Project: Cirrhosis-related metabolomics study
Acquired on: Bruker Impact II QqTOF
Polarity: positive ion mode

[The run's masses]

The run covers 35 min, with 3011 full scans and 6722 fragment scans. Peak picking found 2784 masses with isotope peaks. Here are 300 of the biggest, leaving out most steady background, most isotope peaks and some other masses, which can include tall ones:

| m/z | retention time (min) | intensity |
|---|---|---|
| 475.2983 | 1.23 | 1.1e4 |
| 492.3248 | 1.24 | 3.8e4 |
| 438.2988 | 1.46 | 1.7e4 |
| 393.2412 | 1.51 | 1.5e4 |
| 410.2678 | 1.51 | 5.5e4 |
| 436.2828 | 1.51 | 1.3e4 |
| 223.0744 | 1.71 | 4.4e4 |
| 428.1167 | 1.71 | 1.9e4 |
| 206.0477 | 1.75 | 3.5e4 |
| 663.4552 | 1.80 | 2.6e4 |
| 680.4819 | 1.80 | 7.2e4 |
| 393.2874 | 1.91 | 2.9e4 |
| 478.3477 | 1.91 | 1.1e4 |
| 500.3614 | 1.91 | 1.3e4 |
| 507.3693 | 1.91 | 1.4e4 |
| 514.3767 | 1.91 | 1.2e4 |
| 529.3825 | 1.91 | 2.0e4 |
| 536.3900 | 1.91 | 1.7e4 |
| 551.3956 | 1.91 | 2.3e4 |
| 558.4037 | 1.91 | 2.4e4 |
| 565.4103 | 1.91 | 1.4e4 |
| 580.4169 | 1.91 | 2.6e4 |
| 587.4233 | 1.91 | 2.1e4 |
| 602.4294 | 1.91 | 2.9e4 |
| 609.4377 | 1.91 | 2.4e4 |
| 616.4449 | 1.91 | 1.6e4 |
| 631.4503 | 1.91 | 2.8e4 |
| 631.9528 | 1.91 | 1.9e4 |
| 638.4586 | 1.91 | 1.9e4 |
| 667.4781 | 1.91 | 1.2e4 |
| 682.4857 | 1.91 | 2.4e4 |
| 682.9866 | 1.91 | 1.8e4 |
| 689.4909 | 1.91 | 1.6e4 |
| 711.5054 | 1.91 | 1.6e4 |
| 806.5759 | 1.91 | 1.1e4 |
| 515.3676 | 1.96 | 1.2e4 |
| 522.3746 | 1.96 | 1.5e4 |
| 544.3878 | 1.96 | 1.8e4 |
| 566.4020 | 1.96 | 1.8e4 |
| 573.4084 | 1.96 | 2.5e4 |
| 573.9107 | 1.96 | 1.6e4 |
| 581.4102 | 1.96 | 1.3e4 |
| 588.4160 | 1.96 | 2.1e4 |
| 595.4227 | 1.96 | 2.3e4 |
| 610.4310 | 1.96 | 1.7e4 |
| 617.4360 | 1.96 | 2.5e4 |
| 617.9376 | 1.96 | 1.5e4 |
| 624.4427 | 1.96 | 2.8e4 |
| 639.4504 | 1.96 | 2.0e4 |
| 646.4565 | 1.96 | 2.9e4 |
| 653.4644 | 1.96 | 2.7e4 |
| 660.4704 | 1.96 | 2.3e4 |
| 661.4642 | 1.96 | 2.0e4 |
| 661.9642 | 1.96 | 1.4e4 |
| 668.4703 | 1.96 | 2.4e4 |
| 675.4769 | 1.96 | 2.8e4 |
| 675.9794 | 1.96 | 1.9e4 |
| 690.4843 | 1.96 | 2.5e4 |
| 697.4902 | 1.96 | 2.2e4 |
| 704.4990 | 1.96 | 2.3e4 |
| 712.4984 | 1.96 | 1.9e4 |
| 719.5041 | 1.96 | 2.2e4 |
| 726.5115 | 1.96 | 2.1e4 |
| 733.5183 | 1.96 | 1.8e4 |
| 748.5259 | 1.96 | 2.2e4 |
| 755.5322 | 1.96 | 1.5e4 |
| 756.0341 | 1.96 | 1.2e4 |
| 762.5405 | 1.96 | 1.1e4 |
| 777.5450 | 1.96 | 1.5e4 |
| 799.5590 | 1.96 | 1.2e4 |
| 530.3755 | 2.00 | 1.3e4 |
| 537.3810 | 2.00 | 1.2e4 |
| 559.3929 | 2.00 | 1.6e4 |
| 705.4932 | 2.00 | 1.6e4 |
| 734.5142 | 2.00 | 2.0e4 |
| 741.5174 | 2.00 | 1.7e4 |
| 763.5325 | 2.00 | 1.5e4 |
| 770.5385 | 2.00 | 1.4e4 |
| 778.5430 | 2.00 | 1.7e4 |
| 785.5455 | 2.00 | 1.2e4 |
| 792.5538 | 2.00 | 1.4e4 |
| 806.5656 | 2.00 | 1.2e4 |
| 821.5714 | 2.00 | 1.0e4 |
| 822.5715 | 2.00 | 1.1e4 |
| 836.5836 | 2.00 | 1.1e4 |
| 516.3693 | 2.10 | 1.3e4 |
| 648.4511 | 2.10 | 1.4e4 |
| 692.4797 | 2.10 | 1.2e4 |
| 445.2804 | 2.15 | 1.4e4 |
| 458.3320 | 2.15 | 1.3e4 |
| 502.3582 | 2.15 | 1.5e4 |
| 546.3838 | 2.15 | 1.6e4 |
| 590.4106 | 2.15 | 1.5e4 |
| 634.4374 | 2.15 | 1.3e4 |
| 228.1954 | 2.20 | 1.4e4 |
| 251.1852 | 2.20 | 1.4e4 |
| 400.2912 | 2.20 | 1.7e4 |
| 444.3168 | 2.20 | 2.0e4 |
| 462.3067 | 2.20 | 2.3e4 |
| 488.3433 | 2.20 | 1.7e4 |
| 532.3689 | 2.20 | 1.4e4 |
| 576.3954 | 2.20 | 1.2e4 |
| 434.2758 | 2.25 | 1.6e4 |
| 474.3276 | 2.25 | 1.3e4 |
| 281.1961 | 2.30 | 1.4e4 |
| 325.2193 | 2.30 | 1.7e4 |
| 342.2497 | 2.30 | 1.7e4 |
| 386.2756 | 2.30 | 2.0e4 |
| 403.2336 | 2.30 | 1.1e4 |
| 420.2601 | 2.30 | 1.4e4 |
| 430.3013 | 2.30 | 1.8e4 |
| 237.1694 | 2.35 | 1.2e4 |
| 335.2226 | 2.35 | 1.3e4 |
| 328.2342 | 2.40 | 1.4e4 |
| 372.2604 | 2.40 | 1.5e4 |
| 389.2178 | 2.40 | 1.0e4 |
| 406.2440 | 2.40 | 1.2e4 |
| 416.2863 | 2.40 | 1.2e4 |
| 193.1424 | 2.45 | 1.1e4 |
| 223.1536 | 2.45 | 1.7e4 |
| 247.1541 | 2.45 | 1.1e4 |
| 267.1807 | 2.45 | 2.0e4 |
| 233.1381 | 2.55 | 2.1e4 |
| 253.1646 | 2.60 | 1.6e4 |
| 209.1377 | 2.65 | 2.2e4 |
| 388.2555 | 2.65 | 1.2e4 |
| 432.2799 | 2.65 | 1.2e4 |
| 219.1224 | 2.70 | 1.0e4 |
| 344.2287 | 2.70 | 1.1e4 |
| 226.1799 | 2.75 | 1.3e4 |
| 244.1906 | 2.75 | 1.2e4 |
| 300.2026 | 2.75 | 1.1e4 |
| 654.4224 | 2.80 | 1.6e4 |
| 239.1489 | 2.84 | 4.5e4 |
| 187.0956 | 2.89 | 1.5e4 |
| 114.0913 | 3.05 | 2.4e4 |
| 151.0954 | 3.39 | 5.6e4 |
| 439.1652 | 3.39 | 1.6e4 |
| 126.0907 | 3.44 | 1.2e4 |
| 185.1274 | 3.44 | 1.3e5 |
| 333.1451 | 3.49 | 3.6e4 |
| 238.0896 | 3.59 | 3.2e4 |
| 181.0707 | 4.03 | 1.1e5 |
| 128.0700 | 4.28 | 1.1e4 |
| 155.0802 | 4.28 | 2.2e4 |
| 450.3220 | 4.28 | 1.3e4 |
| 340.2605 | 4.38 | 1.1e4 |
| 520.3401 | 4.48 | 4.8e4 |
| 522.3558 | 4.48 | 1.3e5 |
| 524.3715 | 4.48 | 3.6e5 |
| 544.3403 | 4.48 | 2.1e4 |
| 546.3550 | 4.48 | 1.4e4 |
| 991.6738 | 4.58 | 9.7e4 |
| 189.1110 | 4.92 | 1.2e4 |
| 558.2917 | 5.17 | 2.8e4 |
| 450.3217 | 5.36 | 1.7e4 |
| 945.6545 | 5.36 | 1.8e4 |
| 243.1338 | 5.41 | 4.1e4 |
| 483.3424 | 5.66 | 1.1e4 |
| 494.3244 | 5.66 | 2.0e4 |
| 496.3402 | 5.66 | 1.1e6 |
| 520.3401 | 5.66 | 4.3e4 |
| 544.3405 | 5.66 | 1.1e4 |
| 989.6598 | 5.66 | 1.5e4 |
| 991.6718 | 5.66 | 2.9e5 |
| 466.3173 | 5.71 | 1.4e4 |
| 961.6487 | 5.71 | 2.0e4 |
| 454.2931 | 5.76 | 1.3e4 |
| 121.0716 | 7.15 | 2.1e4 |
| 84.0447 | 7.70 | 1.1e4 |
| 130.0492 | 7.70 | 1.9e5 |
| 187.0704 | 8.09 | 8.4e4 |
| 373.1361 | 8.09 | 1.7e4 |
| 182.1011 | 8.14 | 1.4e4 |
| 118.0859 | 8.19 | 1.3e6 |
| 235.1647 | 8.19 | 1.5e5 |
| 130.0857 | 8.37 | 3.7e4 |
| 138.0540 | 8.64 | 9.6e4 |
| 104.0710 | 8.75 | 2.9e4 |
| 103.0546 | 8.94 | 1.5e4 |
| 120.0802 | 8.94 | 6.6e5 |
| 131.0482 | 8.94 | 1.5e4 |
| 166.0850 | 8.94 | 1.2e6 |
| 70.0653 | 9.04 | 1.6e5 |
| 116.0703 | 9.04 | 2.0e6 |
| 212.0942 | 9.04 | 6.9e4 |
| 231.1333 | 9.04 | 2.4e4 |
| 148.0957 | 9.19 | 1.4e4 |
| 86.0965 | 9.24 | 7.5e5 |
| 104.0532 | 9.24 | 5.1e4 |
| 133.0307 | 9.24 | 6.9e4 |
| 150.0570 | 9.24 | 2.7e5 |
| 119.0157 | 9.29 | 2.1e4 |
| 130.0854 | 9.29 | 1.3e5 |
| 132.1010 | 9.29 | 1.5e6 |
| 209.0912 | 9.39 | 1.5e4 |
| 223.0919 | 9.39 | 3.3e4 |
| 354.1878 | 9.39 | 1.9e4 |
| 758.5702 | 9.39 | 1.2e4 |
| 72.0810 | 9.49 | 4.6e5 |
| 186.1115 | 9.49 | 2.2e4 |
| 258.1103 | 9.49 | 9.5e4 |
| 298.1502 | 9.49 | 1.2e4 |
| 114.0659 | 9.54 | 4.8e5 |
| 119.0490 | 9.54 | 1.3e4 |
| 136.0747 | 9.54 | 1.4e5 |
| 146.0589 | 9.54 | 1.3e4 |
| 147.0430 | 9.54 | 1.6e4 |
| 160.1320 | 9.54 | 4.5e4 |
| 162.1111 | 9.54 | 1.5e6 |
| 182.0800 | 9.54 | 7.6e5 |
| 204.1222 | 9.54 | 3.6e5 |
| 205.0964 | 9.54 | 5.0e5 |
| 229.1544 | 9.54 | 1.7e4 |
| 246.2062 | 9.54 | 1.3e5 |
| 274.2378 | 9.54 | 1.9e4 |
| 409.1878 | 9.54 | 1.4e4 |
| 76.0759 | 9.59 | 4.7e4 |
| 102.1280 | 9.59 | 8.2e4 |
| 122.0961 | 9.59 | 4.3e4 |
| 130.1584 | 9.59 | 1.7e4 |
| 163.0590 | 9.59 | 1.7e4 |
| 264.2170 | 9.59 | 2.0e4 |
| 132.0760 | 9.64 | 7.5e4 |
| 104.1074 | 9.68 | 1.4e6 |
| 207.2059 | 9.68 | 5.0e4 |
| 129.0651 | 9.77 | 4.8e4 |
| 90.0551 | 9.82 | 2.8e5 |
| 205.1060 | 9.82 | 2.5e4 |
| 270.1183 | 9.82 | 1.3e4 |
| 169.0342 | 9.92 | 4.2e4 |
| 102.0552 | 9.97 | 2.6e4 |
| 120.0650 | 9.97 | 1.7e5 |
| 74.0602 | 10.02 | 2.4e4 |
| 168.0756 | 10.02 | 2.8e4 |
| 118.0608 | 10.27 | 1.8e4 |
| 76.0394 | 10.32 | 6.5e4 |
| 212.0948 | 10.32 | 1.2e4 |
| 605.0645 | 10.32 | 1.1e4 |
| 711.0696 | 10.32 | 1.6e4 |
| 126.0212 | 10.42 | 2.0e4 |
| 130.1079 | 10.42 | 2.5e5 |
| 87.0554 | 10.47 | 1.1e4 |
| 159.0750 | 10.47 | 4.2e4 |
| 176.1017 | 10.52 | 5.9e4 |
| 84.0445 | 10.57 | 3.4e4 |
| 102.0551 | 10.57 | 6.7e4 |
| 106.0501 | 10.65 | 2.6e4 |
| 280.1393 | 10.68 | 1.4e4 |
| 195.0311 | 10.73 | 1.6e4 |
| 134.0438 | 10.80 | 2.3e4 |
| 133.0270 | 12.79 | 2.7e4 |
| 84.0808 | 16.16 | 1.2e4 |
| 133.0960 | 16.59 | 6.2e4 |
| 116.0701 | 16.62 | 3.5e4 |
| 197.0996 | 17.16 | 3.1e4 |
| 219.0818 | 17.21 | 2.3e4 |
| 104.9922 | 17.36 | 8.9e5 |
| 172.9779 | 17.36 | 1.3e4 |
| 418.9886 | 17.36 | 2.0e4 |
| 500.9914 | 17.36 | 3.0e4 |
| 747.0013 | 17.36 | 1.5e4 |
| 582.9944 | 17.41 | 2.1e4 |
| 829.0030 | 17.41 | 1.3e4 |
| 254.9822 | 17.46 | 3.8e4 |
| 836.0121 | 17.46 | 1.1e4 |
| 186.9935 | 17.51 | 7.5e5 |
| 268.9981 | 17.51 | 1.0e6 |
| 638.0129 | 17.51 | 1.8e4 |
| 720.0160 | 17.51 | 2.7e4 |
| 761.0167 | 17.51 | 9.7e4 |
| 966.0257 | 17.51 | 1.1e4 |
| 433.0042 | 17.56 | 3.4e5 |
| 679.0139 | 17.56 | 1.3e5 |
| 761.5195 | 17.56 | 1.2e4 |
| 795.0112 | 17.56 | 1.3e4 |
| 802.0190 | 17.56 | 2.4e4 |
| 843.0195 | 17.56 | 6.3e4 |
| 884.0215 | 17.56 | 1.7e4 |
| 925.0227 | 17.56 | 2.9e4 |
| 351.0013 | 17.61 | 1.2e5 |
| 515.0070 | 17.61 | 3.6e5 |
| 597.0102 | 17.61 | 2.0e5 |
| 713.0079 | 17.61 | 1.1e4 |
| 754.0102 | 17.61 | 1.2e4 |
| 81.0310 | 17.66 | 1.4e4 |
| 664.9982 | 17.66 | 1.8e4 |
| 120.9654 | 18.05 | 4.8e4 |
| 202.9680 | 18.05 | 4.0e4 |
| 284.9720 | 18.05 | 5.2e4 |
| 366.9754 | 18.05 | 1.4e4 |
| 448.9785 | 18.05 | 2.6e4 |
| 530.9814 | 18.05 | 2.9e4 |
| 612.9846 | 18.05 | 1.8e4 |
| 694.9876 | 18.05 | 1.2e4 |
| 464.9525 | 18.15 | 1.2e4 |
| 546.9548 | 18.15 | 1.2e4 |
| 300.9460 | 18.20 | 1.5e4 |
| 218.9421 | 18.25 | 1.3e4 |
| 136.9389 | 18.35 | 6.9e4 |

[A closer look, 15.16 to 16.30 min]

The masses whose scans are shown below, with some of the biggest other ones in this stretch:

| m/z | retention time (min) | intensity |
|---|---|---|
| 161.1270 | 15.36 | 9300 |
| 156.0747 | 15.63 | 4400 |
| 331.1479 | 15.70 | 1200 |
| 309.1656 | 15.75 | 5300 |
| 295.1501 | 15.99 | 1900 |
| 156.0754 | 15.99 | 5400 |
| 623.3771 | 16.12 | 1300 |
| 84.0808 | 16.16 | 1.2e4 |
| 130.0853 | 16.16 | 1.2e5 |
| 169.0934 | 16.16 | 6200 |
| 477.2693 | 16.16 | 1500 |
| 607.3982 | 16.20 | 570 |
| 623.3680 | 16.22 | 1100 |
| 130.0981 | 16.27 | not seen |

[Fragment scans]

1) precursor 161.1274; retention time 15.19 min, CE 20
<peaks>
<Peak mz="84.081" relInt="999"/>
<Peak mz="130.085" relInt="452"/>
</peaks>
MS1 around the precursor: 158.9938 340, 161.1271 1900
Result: Fragments: 130.085 C6H12NO2+, 84.081 C5H10N+. The ion is C7H17N2O2+. Confidence 1.00.

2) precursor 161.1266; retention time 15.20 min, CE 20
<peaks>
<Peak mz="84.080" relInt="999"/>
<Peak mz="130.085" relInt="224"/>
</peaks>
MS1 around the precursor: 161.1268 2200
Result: The ion is C7H17N2O2+. Confidence 1.00.

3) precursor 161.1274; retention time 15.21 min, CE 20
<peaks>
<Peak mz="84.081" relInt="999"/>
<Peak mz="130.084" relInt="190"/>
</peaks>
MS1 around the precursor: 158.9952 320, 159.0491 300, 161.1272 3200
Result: The ion is C7H17N2O2+. Confidence 1.00.

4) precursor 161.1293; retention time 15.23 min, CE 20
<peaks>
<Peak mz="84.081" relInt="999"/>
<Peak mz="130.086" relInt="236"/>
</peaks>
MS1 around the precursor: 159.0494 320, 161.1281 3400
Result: The ion is C7H17N2O2+. A better scan would help confirm this. Confidence 0.98.

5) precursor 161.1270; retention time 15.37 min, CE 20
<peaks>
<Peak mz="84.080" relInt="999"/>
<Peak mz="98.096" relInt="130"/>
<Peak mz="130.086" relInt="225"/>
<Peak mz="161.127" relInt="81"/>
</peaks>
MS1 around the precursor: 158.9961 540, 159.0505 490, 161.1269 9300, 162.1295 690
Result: The ion is C7H17N2O2+. Confidence 1.00.

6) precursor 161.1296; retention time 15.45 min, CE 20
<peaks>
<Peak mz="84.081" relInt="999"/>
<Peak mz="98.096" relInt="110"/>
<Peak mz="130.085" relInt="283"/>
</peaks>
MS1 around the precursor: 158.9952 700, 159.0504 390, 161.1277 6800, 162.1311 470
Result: The ion is C7H17N2O2+. Confidence 1.00.

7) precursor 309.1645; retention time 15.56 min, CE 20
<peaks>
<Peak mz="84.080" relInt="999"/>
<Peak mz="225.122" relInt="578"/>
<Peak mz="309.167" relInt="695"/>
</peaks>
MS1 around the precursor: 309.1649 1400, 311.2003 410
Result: The ion is C12H25N2O7+. A better scan would help confirm this. Confidence 0.98.
Candidates for C12H24N2O7 [M+H]+, with the chance of each: fructosyl-lysine, NC(CCCCNCC(=O)C(O)C(O)C(O)CO)C(=O)O: 0.27; something else: 0.73

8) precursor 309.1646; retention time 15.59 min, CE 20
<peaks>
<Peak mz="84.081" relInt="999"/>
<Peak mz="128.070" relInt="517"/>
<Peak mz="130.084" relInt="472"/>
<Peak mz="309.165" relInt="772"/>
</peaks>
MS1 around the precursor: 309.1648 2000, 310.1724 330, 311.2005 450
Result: Peaks explained: 128.070 C6H10NO2+, 84.081 C5H10N+. The ion is C12H25N2O7+. Confidence 0.99. Likely class: Carboxylic acids and derivatives.
Candidates for C12H24N2O7 [M+H]+, with the chance of each: fructosyl-lysine, NC(CCCCNCC(=O)C(O)C(O)C(O)CO)C(=O)O: 0.21; e-Fructoselysine, NC(CCCCNCC1(O)OC(CO)C(O)C1O)C(=O)O: 0.03; something else: 0.76

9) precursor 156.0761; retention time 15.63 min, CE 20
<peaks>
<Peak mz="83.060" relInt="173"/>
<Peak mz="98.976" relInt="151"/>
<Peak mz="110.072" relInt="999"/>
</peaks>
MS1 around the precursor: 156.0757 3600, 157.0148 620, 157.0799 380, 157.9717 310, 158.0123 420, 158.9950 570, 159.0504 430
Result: [M+H]+ of C6H9N3O2; best candidate, uncertain: histidine, NC(Cc1c[nH]cn1)C(=O)O. Confidence 0.69.
Candidates for C6H9N3O2 [M+H]+, with the chance of each: histidine, NC(Cc1c[nH]cn1)C(=O)O: 0.69; something else: 0.31

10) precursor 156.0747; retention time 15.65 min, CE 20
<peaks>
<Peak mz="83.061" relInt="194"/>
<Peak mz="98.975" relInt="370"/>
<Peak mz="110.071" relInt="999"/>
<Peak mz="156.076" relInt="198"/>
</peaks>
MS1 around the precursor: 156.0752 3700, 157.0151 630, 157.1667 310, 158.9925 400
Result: Fragments: 110.071 C5H8N3+, 83.061 C4H7N2+. [M+H]+ of C6H9N3O2; best candidate, uncertain: histidine, NC(Cc1c[nH]cn1)C(=O)O. Confidence 0.69.
Candidates for C6H9N3O2 [M+H]+, with the chance of each: histidine, NC(Cc1c[nH]cn1)C(=O)O: 0.69; something else: 0.31

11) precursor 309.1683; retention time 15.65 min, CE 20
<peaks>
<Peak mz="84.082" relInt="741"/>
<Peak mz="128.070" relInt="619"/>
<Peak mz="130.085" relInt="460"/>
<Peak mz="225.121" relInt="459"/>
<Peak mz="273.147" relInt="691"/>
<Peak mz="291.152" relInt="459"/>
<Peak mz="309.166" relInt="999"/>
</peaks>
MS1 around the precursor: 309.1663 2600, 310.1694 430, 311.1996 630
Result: [M+H]+ of C12H24N2O7; a weak lead is fructosyl-lysine, NC(CCCCNCC(=O)C(O)C(O)C(O)CO)C(=O)O or something close to it. Confidence 0.57.
Candidates for C12H24N2O7 [M+H]+, with the chance of each: fructosyl-lysine, NC(CCCCNCC(=O)C(O)C(O)C(O)CO)C(=O)O: 0.38; NCCCCC(NCC1(O)OCC(O)C(O)C1O)C(=O)O: 0.04; NC(CCCCNCC1(O)OCC(O)C(O)C1O)C(=O)O: 0.03; something else: 0.55

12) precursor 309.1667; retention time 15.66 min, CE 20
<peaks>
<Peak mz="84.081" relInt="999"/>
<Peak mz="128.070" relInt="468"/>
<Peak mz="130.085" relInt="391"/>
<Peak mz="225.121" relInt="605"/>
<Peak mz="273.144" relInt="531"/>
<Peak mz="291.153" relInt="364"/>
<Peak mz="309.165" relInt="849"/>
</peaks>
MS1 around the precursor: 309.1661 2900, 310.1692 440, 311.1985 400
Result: Assigned product ions: 291.153 C12H23N2O6+, 273.144 C12H21N2O5+, 225.121 C11H17N2O3+, 130.085 C6H12NO2+, 128.070 C6H10NO2+, 84.081 C5H10N+. [M+H]+ of C12H24N2O7; a weak lead is fructosyl-lysine, NC(CCCCNCC(=O)C(O)C(O)C(O)CO)C(=O)O or something close to it. Confidence 0.57.
Candidates for C12H24N2O7 [M+H]+, with the chance of each: fructosyl-lysine, NC(CCCCNCC(=O)C(O)C(O)C(O)CO)C(=O)O: 0.38; NCCCCC(NCC1(O)OCC(O)C(O)C1O)C(=O)O: 0.04; NC(CCCCNCC1(O)OCC(O)C(O)C1O)C(=O)O: 0.03; something else: 0.55

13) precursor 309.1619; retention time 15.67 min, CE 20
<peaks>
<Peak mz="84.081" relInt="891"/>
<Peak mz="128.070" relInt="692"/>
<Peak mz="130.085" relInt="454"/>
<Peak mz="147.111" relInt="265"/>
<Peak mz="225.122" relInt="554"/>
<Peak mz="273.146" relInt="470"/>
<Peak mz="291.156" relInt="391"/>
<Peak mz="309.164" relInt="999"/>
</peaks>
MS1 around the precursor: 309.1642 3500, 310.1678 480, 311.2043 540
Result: Tentative composition C12H25N2O7+. A better scan would help confirm this. Confidence 0.88.
Candidates for C12H24N2O7 [M+H]+, with the chance of each: fructosyl-lysine, NC(CCCCNCC(=O)C(O)C(O)C(O)CO)C(=O)O: 0.25; something else: 0.75

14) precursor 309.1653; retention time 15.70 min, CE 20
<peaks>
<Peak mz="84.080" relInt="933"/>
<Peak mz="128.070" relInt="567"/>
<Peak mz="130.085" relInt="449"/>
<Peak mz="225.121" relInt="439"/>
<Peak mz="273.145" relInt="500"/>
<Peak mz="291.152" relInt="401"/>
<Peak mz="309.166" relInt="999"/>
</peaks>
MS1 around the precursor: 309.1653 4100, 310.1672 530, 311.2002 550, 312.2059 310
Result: The ion is C12H25N2O7+. A better scan would help confirm this. Confidence 0.98.
Candidates for C12H24N2O7 [M+H]+, with the chance of each: fructosyl-lysine, NC(CCCCNCC(=O)C(O)C(O)C(O)CO)C(=O)O: 0.27; something else: 0.73

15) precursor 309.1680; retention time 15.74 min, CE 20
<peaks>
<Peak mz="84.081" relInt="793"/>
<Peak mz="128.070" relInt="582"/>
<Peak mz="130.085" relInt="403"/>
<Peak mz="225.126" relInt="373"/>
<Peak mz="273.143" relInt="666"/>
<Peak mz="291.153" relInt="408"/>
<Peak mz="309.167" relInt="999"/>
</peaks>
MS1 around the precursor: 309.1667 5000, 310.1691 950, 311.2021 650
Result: [M+H]+ of C12H24N2O7; a weak lead is fructosyl-lysine, NC(CCCCNCC(=O)C(O)C(O)C(O)CO)C(=O)O or something close to it. Confidence 0.57.
Candidates for C12H24N2O7 [M+H]+, with the chance of each: fructosyl-lysine, NC(CCCCNCC(=O)C(O)C(O)C(O)CO)C(=O)O: 0.38; NCCCCC(NCC1(O)OCC(O)C(O)C1O)C(=O)O: 0.04; NC(CCCCNCC1(O)OCC(O)C(O)C1O)C(=O)O: 0.03; something else: 0.55

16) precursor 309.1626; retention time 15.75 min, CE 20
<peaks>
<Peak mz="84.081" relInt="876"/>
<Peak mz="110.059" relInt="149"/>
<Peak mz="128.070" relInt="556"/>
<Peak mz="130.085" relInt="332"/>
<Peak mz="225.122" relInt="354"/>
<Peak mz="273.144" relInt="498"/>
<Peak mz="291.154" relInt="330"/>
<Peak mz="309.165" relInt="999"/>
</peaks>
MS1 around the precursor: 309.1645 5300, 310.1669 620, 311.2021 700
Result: The ion is C12H25N2O7+. A better scan would help confirm this. Confidence 0.95.
Candidates for C12H24N2O7 [M+H]+, with the chance of each: fructosyl-lysine, NC(CCCCNCC(=O)C(O)C(O)C(O)CO)C(=O)O: 0.27; something else: 0.73

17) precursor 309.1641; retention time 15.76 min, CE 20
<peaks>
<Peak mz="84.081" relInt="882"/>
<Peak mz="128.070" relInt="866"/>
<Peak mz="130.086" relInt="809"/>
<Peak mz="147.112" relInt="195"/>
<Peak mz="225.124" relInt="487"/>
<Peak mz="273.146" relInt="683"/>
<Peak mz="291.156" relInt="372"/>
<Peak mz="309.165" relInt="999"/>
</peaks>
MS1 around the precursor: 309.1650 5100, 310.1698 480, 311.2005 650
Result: The ion is C12H25N2O7+. A better scan would help confirm this. Confidence 0.98.
Candidates for C12H24N2O7 [M+H]+, with the chance of each: fructosyl-lysine, NC(CCCCNCC(=O)C(O)C(O)C(O)CO)C(=O)O: 0.27; something else: 0.73

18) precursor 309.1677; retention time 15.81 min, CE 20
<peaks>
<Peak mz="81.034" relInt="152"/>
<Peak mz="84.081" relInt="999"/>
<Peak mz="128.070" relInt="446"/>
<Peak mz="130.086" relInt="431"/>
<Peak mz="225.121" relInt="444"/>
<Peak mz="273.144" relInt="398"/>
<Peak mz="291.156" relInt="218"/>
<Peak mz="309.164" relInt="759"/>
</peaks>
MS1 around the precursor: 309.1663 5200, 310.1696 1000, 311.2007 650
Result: [M+H]+ of C12H24N2O7; best candidate, uncertain: fructosyl-lysine, NC(CCCCNCC(=O)C(O)C(O)C(O)CO)C(=O)O. Confidence 0.56.
Candidates for C12H24N2O7 [M+H]+, with the chance of each: fructosyl-lysine, NC(CCCCNCC(=O)C(O)C(O)C(O)CO)C(=O)O: 0.56; NC(CCCCNC(C=O)C(O)C(O)C(O)CO)C(=O)O: 0.04; something else: 0.40

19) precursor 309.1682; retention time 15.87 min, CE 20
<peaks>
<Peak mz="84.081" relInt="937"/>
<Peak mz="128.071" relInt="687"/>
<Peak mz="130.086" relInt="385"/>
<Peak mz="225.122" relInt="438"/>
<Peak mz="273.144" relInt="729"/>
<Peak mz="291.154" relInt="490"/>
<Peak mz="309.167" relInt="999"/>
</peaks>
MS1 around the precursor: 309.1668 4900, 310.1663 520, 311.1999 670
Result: Fragments: 291.154 C12H23N2O6+, 273.144 C12H21N2O5+, 225.122 C11H17N2O3+, 130.086 C6H12NO2+, 128.071 C6H10NO2+, 84.081 C5H10N+. [M+H]+ of C12H24N2O7; a weak lead is fructosyl-lysine, NC(CCCCNCC(=O)C(O)C(O)C(O)CO)C(=O)O or something close to it. Confidence 0.57.
Candidates for C12H24N2O7 [M+H]+, with the chance of each: fructosyl-lysine, NC(CCCCNCC(=O)C(O)C(O)C(O)CO)C(=O)O: 0.38; NCCCCC(NCC1(O)OCC(O)C(O)C1O)C(=O)O: 0.04; NC(CCCCNCC1(O)OCC(O)C(O)C1O)C(=O)O: 0.03; something else: 0.55

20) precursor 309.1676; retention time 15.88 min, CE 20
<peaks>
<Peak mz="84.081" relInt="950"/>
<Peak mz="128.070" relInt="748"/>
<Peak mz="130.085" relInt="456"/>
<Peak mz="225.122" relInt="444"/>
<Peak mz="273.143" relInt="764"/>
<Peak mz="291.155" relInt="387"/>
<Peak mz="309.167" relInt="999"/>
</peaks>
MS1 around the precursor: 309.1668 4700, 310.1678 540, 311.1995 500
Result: Peaks explained: 291.155 C12H23N2O6+, 273.143 C12H21N2O5+, 225.122 C11H17N2O3+, 130.085 C6H12NO2+, 128.070 C6H10NO2+, 84.081 C5H10N+. [M+H]+ of C12H24N2O7; a weak lead is fructosyl-lysine, NC(CCCCNCC(=O)C(O)C(O)C(O)CO)C(=O)O or something close to it. Confidence 0.57.
Candidates for C12H24N2O7 [M+H]+, with the chance of each: fructosyl-lysine, NC(CCCCNCC(=O)C(O)C(O)C(O)CO)C(=O)O: 0.38; NCCCCC(NCC1(O)OCC(O)C(O)C1O)C(=O)O: 0.04; NC(CCCCNCC1(O)OCC(O)C(O)C1O)C(=O)O: 0.03; something else: 0.55

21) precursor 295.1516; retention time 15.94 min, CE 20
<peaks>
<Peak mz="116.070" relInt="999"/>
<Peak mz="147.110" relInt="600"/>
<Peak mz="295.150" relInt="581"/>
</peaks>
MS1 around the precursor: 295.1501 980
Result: Ion C11H23N2O7+, likely [M+H]+ of C11H22N2O7; structure open. A better scan would help confirm this. Confidence 0.87.

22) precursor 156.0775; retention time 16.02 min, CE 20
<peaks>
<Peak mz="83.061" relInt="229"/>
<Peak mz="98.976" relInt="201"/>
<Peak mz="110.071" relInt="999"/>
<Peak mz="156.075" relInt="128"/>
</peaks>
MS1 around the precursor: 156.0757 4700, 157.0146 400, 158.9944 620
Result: Assigned ions: 110.071 C5H8N3+, 83.061 C4H7N2+. [M+H]+ of C6H9N3O2; best candidate, uncertain: histidine, NC(Cc1c[nH]cn1)C(=O)O. Confidence 0.69. Likely class: Carboxylic acids and derivatives.
Candidates for C6H9N3O2 [M+H]+, with the chance of each: histidine, NC(Cc1c[nH]cn1)C(=O)O: 0.69; something else: 0.31

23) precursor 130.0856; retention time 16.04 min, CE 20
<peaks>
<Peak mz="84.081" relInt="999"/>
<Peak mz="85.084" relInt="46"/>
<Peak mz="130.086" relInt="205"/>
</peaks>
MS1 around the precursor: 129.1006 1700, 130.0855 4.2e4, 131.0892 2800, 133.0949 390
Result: Ion C6H12NO2+, likely [M+H]+ of C6H11NO2; structure open. Confidence 0.99.
Candidates for C6H11NO2 [M+H]+, with the chance of each: Pipecolic acid, O=C(O)C1CCCCN1: 0.17; N-Methyl-L-proline, CN1CCCC1C(=O)O: 0.05; cycloleucine, NC1(C(=O)O)CCCC1: 0.05; something else: 0.73

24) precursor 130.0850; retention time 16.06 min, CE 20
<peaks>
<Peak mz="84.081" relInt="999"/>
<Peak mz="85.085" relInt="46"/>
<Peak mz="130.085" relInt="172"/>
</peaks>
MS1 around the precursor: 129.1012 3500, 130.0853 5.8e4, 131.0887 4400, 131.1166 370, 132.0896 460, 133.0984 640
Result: Ion C6H12NO2+, likely [M+H]+ of C6H11NO2; structure open. Confidence 0.98.
Candidates for C6H11NO2 [M+H]+, with the chance of each: Pipecolic acid, O=C(O)C1CCCCN1: 0.18; cycloleucine, NC1(C(=O)O)CCCC1: 0.08; something else: 0.74

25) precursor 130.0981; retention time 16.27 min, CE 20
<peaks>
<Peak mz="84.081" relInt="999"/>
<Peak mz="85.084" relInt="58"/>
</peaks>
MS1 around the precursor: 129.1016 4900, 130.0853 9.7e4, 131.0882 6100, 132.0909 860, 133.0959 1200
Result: Tentative composition C5H12N3O+. A better scan would help confirm this.

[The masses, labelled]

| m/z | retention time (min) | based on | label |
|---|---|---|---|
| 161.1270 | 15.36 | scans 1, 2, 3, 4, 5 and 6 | C7H17N2O2+ |
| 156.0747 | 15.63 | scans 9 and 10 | tentatively histidine, C6H9N3O2 [M+H]+ |
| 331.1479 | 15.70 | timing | probably [M+Na]+ of the molecule that gives 309.1656 (tentatively fructosyl-lysine or an isomer) |
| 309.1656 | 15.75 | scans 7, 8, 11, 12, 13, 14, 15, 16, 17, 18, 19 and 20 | tentatively fructosyl-lysine or an isomer, C12H24N2O7 [M+H]+ |
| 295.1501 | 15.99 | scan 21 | probably C11H22N2O7 [M+H]+ |
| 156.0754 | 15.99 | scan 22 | tentatively histidine, C6H9N3O2 [M+H]+ |
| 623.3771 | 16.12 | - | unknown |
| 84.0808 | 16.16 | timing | probably an in-source fragment of the molecule that gives 130.0853 (C6H11NO2) |
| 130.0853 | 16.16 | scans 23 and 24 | probably C6H11NO2 [M+H]+ |
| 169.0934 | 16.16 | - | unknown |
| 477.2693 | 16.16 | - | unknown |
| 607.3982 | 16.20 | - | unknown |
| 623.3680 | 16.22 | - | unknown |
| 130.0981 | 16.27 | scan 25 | tentatively C5H12N3O+ (not in the survey scan, so doubtful) |

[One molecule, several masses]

- At 15.75 min, 2 masses probably come from one molecule, tentatively fructosyl-lysine or an isomer (C12H24N2O7): 309.1656 [M+H]+ and 331.1479 [M+Na]+.
- At 16.16 min, 2 masses probably come from one molecule, C6H11NO2: 130.0853 [M+H]+ and 84.0808 fragment.